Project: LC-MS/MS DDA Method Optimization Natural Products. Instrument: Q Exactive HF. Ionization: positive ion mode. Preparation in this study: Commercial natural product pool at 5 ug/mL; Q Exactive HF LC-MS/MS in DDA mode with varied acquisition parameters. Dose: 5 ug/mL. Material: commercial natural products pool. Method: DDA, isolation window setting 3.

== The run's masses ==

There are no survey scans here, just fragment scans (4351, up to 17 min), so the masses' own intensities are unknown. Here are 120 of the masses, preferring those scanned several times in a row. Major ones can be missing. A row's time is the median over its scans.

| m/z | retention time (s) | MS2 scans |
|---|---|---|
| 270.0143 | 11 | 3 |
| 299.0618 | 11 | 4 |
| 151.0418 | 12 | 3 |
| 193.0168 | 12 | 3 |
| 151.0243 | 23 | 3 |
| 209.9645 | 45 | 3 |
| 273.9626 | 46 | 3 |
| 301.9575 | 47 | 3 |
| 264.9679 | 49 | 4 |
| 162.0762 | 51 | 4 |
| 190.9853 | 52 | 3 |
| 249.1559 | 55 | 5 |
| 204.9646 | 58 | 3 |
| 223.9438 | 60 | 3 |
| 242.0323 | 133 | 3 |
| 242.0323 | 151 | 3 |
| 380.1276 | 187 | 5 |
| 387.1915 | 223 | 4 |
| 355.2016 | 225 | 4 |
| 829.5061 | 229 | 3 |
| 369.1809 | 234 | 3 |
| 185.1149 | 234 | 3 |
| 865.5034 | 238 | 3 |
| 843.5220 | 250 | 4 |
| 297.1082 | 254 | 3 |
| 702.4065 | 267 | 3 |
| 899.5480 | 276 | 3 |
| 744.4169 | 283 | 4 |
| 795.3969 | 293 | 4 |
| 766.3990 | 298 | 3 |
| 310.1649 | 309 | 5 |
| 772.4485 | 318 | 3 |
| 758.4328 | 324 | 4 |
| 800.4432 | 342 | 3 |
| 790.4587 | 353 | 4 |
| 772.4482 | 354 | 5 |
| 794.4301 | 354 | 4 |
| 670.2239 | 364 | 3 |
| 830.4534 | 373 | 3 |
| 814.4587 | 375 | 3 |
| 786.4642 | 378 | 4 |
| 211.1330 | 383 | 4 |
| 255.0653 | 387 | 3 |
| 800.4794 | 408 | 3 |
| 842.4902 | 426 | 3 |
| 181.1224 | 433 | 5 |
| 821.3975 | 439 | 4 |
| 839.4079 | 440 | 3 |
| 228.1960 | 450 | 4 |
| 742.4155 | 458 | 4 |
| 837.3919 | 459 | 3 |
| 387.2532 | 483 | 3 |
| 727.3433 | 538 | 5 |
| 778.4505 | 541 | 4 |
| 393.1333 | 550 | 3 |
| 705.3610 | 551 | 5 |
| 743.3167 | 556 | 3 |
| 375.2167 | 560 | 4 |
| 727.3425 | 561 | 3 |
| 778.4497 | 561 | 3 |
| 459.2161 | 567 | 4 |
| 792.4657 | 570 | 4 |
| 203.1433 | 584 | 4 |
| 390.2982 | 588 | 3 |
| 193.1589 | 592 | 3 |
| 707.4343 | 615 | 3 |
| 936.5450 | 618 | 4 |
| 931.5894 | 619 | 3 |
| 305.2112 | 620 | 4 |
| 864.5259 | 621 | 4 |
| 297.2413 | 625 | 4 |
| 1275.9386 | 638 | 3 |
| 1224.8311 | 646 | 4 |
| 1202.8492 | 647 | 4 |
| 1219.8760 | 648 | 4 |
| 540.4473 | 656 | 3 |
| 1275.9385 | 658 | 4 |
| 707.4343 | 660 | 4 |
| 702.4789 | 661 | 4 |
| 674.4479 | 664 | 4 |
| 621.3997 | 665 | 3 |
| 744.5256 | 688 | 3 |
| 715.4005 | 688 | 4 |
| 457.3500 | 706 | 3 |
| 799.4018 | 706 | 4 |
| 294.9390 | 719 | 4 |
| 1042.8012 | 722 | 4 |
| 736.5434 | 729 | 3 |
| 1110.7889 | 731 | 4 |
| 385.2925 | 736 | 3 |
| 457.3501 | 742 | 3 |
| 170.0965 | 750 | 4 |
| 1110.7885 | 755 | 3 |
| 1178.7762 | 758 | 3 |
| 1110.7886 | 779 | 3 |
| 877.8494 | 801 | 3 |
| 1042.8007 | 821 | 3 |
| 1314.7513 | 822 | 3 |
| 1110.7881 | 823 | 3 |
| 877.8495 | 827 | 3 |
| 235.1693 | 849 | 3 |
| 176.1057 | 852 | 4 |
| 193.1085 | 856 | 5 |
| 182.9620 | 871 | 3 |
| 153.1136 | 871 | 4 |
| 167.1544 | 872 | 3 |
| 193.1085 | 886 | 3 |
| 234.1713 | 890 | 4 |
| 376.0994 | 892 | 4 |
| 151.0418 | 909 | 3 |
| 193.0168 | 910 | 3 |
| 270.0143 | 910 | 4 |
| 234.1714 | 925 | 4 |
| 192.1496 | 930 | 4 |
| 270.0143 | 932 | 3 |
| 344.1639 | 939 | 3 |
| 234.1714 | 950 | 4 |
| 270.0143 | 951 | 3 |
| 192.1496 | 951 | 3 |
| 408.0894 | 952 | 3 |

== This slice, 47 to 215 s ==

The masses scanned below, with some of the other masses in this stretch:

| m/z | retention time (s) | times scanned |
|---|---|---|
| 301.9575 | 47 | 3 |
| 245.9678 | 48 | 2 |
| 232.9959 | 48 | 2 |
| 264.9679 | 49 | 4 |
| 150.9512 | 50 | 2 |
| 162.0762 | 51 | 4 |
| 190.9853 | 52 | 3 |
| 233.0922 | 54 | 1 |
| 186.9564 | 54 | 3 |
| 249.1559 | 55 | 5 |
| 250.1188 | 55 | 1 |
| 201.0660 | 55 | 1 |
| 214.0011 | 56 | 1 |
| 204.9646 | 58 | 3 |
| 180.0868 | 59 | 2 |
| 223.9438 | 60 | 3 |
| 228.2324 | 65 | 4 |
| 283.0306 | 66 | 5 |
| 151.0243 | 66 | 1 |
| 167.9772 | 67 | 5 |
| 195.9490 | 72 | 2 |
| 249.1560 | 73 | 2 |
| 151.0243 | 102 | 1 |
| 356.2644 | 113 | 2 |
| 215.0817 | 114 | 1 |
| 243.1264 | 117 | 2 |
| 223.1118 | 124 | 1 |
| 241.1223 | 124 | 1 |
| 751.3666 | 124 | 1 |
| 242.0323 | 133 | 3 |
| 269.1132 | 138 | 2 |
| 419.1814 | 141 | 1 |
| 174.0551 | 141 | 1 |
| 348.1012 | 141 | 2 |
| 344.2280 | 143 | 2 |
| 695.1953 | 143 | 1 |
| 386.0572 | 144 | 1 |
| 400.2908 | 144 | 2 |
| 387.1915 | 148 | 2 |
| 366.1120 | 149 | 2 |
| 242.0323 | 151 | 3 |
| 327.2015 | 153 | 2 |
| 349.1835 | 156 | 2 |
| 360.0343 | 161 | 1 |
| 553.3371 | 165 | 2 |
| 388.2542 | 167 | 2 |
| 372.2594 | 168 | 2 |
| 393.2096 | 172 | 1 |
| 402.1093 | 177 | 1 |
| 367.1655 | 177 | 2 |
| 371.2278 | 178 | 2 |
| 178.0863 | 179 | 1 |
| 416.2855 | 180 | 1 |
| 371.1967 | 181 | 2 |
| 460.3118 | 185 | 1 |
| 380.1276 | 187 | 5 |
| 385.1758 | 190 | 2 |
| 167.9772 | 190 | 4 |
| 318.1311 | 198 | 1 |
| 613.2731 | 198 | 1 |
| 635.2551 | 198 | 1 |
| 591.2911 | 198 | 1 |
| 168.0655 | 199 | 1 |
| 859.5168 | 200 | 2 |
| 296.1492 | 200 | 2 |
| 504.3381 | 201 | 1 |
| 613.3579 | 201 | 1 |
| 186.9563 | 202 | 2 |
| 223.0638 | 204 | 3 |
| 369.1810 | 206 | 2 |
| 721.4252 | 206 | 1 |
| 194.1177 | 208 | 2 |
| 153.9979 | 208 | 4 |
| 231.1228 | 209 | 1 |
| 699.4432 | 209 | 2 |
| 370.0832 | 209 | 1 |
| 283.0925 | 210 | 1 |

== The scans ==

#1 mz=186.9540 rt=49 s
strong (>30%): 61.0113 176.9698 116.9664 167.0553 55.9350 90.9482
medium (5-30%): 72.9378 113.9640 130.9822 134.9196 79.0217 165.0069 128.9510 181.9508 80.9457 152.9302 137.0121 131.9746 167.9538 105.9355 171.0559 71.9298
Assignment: Reads as inorganic or metal-containing ion. (p = 0.80)

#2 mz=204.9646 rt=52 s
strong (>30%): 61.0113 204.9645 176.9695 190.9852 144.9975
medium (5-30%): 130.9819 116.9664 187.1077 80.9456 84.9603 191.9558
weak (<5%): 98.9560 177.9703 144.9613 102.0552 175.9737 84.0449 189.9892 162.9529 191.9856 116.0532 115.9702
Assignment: Reads as inorganic or metal-containing ion. (p = 0.80)

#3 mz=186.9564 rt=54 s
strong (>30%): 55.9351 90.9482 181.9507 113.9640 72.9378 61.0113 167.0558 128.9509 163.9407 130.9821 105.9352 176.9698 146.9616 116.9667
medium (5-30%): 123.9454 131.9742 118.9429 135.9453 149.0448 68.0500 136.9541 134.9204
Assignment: Reads as inorganic or metal-containing ion. (p = 0.80)

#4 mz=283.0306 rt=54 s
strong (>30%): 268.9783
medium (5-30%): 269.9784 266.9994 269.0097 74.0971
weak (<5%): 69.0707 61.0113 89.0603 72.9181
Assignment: Reads as inorganic or metal-containing ion. A better scan would help confirm this. (p = 0.78)

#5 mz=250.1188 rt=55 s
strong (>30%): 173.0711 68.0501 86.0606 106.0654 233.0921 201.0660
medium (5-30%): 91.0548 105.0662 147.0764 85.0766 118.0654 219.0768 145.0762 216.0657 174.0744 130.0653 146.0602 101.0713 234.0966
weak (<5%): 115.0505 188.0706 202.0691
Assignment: Ion C12H16N3O3+, likely [M+NH4]+ of C12H12N2O3; structure open. (p = 0.82).
Annotated peaks:
68.0501 = C4H6N+
85.0766 = C4H9N2+
86.0606 = C4H8NO+
91.0548 = C7H7+
101.0713 = C4H9N2O+
105.0662 = C3H9N2O2+
106.0654 = C7H8N+
115.0505 = C4H7N2O2+
118.0654 = C8H8N+
130.0653 = C9H8N+
145.0762 = C9H9N2+
146.0602 = C9H8NO+
147.0764 = C5H11N2O3+
173.0711 = C10H9N2O+
188.0706 = C11H10NO2+
201.0660 = C11H9N2O2+
219.0768 = C11H11N2O3+
233.0921 = C12H13N2O3+

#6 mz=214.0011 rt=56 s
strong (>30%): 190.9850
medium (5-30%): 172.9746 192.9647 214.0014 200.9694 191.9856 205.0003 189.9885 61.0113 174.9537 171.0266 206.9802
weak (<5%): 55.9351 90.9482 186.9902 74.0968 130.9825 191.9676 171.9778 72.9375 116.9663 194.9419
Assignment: Reads as inorganic or metal-containing ion. (p = 0.80)

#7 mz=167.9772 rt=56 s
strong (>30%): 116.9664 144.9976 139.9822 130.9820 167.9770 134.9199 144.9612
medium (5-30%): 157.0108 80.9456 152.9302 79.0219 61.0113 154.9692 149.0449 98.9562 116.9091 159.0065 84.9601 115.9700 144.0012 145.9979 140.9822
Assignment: Reads as inorganic or metal-containing ion. (p = 0.80)

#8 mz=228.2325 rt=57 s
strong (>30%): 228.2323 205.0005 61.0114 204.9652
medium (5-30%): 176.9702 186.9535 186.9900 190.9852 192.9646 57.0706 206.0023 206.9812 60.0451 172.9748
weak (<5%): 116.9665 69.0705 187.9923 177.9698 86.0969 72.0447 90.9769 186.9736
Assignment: Ion formula probably C14H30NO+. Much of the strong signal is not assigned to this ion.

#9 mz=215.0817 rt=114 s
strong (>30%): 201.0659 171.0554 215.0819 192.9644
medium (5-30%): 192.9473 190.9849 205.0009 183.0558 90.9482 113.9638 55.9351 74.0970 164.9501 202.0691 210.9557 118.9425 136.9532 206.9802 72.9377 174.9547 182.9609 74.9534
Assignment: Ion formula probably C12H11N2O2+.

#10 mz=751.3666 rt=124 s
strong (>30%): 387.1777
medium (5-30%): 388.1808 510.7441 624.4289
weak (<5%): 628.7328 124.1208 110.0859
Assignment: Ion formula probably C40H56NaO12+. (p = 0.83).
Annotated peaks:
387.1777 = C20H28NaO6+

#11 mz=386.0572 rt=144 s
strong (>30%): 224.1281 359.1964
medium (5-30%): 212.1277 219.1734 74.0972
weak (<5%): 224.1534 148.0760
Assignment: Ion formula C16H17KN3O4S+; adduct and structure open. Another ion of the same compound would help confirm this. Much of the strong signal is not assigned to this ion.

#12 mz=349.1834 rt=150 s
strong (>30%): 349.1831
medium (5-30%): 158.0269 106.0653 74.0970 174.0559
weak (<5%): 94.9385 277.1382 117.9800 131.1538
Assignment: Ion formula probably C14H30NaO8+. Another ion of the same compound would help confirm this.

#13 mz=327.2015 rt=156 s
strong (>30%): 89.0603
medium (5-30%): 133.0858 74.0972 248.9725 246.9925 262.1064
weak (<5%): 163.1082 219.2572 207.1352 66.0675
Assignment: Tentatively heptaethylene glycol, OCCOCCOCCOCCOCCOCCOCCO (C14H30O8, [M+H]+). (p = 0.66). Class: Organooxygen compounds.
Annotated peaks:
89.0603 = C4H9O2+
133.0858 = C6H13O3+
Structure candidates for C14H30O8 [M+H]+, most likely first:
heptaethylene glycol, OCCOCCOCCOCCOCCOCCOCCO 66%
something else 34%

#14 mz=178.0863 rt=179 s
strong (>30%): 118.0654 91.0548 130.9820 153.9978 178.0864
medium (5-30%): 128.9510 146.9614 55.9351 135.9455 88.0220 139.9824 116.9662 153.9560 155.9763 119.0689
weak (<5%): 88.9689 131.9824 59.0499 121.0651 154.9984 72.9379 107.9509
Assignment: Ion formula C10H12NO2+; adduct and structure open.

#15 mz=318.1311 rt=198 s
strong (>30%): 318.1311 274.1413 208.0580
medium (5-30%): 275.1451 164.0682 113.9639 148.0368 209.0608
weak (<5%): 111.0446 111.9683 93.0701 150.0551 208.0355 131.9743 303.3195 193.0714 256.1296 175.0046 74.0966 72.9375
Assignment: Tentatively CC12OC(=O)C1(C(O)C1C=CCCC1)NC(=O)C2CCO (C15H21NO5, [M+Na]+). (p = 0.65).
Annotated peaks:
93.0701 = C7H9+
111.0446 = C6H7O2+
148.0368 = C6H7NNaO2+
164.0682 = C7H11NNaO2+
208.0580 = C8H11NNaO4+
274.1413 = C14H21NNaO3+
318.1311 = C15H21NNaO5+ (precursor)
Structure candidates for C15H21NO5 [M+Na]+, most likely first:
CC12OC(=O)C1(C(O)C1C=CCCC1)NC(=O)C2CCO 65%
CC12OCCC1C(=O)NC2(C(=O)O)C(O)C1C=CCCC1 5%
something else 30%

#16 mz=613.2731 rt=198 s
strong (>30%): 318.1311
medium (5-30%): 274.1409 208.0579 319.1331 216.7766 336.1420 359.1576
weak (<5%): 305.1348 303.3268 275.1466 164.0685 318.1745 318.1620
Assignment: Comes out with scan 15, and together they fit one molecule, C15H21NO5, as [M+Na]+ there and [2M+Na]+ here. That would make the ion C30H42N2NaO10+.
Annotated peaks:
208.0579 = C8H11NNaO4+
318.1311 = C15H21NNaO5+
336.1420 = C15H23NNaO6+
359.1576 = C17H24N2NaO5+

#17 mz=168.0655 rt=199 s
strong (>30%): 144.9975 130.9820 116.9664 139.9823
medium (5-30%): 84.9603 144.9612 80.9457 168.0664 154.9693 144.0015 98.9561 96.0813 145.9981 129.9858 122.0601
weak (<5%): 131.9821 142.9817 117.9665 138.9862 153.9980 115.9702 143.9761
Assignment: Ion formula probably C8H10NO3+. Another ion of the same compound would help confirm this. Much of the strong signal is not assigned to this ion.

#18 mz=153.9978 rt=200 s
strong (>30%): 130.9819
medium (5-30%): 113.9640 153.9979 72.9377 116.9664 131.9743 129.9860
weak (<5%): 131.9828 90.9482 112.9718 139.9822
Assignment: Reads as inorganic or metal-containing ion. (p = 0.80)

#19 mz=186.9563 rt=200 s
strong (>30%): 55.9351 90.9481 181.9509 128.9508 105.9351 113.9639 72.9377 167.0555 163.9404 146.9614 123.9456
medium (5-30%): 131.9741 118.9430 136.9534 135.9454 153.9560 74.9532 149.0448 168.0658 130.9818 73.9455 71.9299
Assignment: Reads as inorganic or metal-containing ion. (p = 0.80)

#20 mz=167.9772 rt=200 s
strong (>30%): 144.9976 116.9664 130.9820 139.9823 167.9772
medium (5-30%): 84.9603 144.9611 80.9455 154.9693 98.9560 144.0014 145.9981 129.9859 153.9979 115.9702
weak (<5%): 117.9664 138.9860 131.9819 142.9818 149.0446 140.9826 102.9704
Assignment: Reads as inorganic or metal-containing ion. (p = 0.80)

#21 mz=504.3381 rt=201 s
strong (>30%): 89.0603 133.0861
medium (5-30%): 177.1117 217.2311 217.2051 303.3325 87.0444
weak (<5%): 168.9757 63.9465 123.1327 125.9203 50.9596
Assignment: Tentatively CCOCCOCCOCCOCCOCCOCCOCCOCCOCCOCCO (C22H46O11, [M+NH4]+). (p = 0.60). Class: Organooxygen compounds.
Annotated peaks:
87.0444 = C4H7O2+
89.0603 = C4H9O2+
133.0861 = C6H13O3+
177.1117 = C8H17O4+
Structure candidates for C22H46O11 [M+NH4]+, most likely first:
CCOCCOCCOCCOCCOCCOCCOCCOCCOCCOCCO 60%
OCCOCCOCCOCCOCCCCOCCOCCOCCOCCOCCO 3%
something else 37%

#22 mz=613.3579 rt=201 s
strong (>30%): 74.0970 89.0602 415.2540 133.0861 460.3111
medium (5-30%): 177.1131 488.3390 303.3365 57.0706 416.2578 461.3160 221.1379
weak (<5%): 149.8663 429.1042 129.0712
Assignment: Low-mass fragments fit 133.0861 C6H13O3+, 89.0602 C4H9O2+, 74.0970 C4H12N+. Often a marker: 133.0861 (polyethylene glycol unit), 89.0602 (polyethylene glycol unit); isomers are possible. No formula scored well. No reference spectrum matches.

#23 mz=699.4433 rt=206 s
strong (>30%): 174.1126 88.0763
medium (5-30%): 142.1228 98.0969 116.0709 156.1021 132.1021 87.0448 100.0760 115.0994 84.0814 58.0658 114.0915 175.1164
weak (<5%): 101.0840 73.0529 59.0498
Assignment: Level 2: C36H62N2O11 | [M+H]+ | COC1C(O)CC(=O)OC(C)CC=CC=CC(OC2CCC(N(C)C)C(C)O2)C(C)CC(CC=O)C1OC1OC(C)C(O)C(N(C)C)C1O.
Annotated peaks:
84.0814 = C5H10N+
88.0763 = C4H10NO+
98.0969 = C6H12N+
100.0760 = C5H10NO+
114.0915 = C6H12NO+
116.0709 = C5H10NO2+
132.1021 = C6H14NO2+
142.1228 = C8H16NO+ (*C1CCC(N(C)C)C(C)O1)
156.1021 = C8H14NO2+
174.1126 = C8H16NO3+ (*C1OC(C)C(O)C(N(C)C)C1O)

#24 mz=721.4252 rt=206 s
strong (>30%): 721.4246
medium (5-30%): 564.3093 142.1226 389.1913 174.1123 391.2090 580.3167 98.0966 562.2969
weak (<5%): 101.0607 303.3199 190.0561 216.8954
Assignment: Elutes with scan 23, and the two masses fit one molecule, C36H62N2O11, as [M+H]+ there and [M+Na]+ here. So this ion is probably C36H62N2NaO11+.
Annotated peaks:
98.0966 = C6H12N+
101.0607 = C5H9O2+
142.1226 = C8H16NO+
174.1123 = C8H16NO3+
721.4246 = C36H62N2NaO11+ (precursor)

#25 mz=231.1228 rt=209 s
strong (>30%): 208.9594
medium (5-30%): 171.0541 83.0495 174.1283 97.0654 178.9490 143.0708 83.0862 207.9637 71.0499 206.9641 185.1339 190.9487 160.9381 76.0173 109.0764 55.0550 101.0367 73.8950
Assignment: Ion formula C11H19O5+; adduct and structure open. A better scan would help confirm this. Much of the strong signal is not assigned to this ion.

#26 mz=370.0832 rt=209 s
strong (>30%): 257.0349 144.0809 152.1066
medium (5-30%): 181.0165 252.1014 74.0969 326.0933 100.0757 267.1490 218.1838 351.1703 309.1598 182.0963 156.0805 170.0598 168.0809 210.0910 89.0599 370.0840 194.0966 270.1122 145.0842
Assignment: Ion C16H17N3NaO4S+, likely [M+Na]+ of C16H17N3O4S; structure open. A better scan would help confirm this. (p = 0.91).
Annotated peaks:
74.0969 = C4H12N+
100.0757 = C5H10NO+
144.0809 = C10H10N+
152.1066 = C9H14NO+
156.0805 = C11H10N+
210.0910 = C14H12NO+
270.1122 = C16H16NO3+
326.0933 = C15H17N3NaO2S+
370.0840 = C16H17N3NaO4S+ (precursor)

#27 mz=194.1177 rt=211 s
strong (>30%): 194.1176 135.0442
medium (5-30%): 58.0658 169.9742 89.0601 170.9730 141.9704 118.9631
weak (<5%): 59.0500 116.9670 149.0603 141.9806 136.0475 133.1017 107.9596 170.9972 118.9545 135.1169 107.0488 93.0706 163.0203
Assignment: Ion formula probably C11H16NO2+. (p = 0.66).
Annotated peaks:
58.0658 = C3H8N+
59.0500 = C3H7O+
107.0488 = C7H7O+
133.1017 = C10H13+
135.0442 = C8H7O2+
135.1169 = C10H15+
149.0603 = C9H9O2+
194.1176 = C11H16NO2+ (precursor)
Structure candidates for C11H16NO2 [M]+, most likely first:
(3-carboxyphenyl)methyl-trimethylazanium, C[N+](C)(C)Cc1cccc(C(=O)O)c1 47%
(4-carboxyphenyl)methyl-trimethylazanium, C[N+](C)(C)Cc1ccc(C(=O)O)cc1 5%
something else 48%

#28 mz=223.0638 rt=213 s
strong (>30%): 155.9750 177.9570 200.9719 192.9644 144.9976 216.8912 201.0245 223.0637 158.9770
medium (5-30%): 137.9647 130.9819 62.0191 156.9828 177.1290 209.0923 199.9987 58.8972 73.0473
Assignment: Reads as inorganic or metal-containing ion. A better scan would help confirm this. (p = 0.78)

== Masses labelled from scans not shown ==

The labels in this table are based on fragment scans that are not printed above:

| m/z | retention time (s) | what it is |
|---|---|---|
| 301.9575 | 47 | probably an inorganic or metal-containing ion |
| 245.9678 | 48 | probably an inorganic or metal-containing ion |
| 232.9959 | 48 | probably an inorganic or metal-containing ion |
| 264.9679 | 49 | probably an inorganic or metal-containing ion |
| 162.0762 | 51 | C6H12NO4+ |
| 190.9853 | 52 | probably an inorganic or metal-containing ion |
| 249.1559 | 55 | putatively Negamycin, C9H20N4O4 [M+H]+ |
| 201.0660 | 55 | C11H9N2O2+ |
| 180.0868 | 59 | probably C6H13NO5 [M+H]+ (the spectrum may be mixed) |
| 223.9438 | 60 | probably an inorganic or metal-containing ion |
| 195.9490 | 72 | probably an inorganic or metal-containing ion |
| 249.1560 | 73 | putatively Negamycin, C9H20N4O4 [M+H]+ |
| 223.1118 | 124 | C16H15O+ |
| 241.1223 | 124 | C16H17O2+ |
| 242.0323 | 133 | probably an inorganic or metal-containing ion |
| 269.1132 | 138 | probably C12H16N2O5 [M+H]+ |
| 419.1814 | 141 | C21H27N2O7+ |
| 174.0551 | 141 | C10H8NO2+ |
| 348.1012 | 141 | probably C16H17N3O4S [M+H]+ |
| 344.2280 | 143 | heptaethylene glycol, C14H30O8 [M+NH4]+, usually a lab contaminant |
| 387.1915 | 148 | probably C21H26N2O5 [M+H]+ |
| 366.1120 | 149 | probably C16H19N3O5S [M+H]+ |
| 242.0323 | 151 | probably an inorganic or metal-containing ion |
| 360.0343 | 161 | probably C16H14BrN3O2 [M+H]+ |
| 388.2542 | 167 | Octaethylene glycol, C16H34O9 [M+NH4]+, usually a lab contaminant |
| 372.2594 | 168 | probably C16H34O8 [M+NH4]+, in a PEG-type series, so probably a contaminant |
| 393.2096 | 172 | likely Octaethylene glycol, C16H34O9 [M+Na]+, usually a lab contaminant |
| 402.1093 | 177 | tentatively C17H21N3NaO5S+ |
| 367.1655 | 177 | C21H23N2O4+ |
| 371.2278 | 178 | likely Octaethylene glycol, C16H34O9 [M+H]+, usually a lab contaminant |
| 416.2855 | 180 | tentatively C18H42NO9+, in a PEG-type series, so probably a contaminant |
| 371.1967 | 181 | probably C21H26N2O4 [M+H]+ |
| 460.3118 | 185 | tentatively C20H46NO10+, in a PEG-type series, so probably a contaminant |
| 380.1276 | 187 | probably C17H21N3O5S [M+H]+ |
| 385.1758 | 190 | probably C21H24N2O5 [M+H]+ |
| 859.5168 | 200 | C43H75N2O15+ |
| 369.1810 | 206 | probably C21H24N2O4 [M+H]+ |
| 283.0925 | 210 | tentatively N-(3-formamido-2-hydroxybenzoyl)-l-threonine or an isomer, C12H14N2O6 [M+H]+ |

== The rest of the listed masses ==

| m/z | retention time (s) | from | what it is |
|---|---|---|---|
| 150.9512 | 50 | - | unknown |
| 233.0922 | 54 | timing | probably [M+H]+ of the molecule that gives 250.1188 (C12H12N2O3) |
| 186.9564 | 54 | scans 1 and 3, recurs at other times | probably an inorganic or metal-containing ion (perhaps background, or a peak's tail) |
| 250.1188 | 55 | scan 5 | probably C12H12N2O3 [M+NH4]+ |
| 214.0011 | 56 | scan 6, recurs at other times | probably an inorganic or metal-containing ion (perhaps background, or a peak's tail) |
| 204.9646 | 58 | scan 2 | probably an inorganic or metal-containing ion |
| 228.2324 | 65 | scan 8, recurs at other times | tentatively C14H30NO+ (the spectrum may be mixed) (perhaps background, or a peak's tail) |
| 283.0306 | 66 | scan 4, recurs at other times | probably an inorganic or metal-containing ion (perhaps background, or a peak's tail) |
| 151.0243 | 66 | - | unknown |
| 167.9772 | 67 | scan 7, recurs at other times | probably an inorganic or metal-containing ion (perhaps background, or a peak's tail) |
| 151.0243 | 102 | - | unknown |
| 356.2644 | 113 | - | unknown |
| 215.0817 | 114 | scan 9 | tentatively C12H11N2O2+ |
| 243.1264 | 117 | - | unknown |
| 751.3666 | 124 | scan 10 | tentatively C40H56NaO12+ |
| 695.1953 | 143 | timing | probably [2M+H]+ of the molecule that gives 348.1012 (C16H17N3O4S) |
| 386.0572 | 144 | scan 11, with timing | probably [M+K]+ of the molecule that gives 348.1012 (C16H17N3O4S) |
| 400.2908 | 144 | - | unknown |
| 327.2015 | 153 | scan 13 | tentatively heptaethylene glycol, C14H30O8 [M+H]+, usually a lab contaminant |
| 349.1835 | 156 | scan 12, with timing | probably [M+Na]+ of the molecule that gives 327.2015 (tentatively heptaethylene glycol), usually a lab contaminant |
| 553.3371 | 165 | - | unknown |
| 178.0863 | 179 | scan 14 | probably C10H12NO2+ |
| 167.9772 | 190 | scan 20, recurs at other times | probably an inorganic or metal-containing ion (perhaps background, or a peak's tail) |
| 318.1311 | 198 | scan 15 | tentatively CC12OC(=O)C1(C(O)C1C=CCCC1)NC(=O)C2CCO, C15H21NO5 [M+Na]+ |
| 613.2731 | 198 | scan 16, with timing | probably [2M+Na]+ of the molecule that gives 318.1311 (tentatively CC12OC(=O)C1(C(O)C1C=CCCC1)NC(=O)C2CCO) |
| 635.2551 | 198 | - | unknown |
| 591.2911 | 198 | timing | probably [2M+H]+ of the molecule that gives 318.1311 (tentatively CC12OC(=O)C1(C(O)C1C=CCCC1)NC(=O)C2CCO) |
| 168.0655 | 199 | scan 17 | tentatively C8H10NO3+ (the spectrum may be mixed) |
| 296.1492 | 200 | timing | probably [M+H]+ of the molecule that gives 318.1311 (tentatively CC12OC(=O)C1(C(O)C1C=CCCC1)NC(=O)C2CCO) |
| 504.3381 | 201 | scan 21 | tentatively CCOCCOCCOCCOCCOCCOCCOCCOCCOCCOCCO, C22H46O11 [M+NH4]+, usually a lab contaminant |
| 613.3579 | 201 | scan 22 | unknown |
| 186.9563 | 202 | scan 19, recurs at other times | probably an inorganic or metal-containing ion (perhaps background, or a peak's tail) |
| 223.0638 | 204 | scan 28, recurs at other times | probably an inorganic or metal-containing ion (perhaps background, or a peak's tail) |
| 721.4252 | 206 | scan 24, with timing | probably [M+Na]+ of the molecule that gives 699.4432 (C36H62N2O11) |
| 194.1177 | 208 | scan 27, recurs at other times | tentatively C11H16NO2+ (perhaps background, or a peak's tail) |
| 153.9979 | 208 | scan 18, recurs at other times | probably an inorganic or metal-containing ion (perhaps background, or a peak's tail) |
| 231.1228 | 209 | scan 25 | probably C11H19O5+ (the spectrum may be mixed) |
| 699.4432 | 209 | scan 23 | putatively COC1C(O)CC(=O)OC(C)CC=CC=CC(OC2CCC(N(C)C)C(C)O2)C(C)CC(CC=O)C1OC1OC(C)C(O)C(N(C)C)C1O, C36H62N2O11 [M+H]+ |
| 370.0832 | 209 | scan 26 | probably C16H17N3O4S [M+Na]+ |

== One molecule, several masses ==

- At 55 s, 2 masses probably come from one molecule, C12H12N2O3: 250.1188 [M+NH4]+ and 233.0922 [M+H]+.
- At 141 s, 3 masses probably come from one molecule, C16H17N3O4S: 348.1012 [M+H]+, 386.0572 [M+K]+ and 695.1953 [2M+H]+.
- At 153 s, 2 masses probably come from one molecule, tentatively heptaethylene glycol (C14H30O8), usually a lab contaminant: 327.2015 [M+H]+ and 349.1835 [M+Na]+.
- At 198 s, 4 masses probably come from one molecule, tentatively CC12OC(=O)C1(C(O)C1C=CCCC1)NC(=O)C2CCO (C15H21NO5): 318.1311 [M+Na]+, 296.1492 [M+H]+, 591.2911 [2M+H]+ and 613.2731 [2M+Na]+.
- At 209 s, 2 masses probably come from one molecule, putatively COC1C(O)CC(=O)OC(C)CC=CC=CC(OC2CCC(N(C)C)C(C)O2)C(C)CC(CC=O)C1OC1OC(C)C(O)C(N(C)C)C1O (C36H62N2O11): 699.4432 [M+H]+ and 721.4252 [M+Na]+.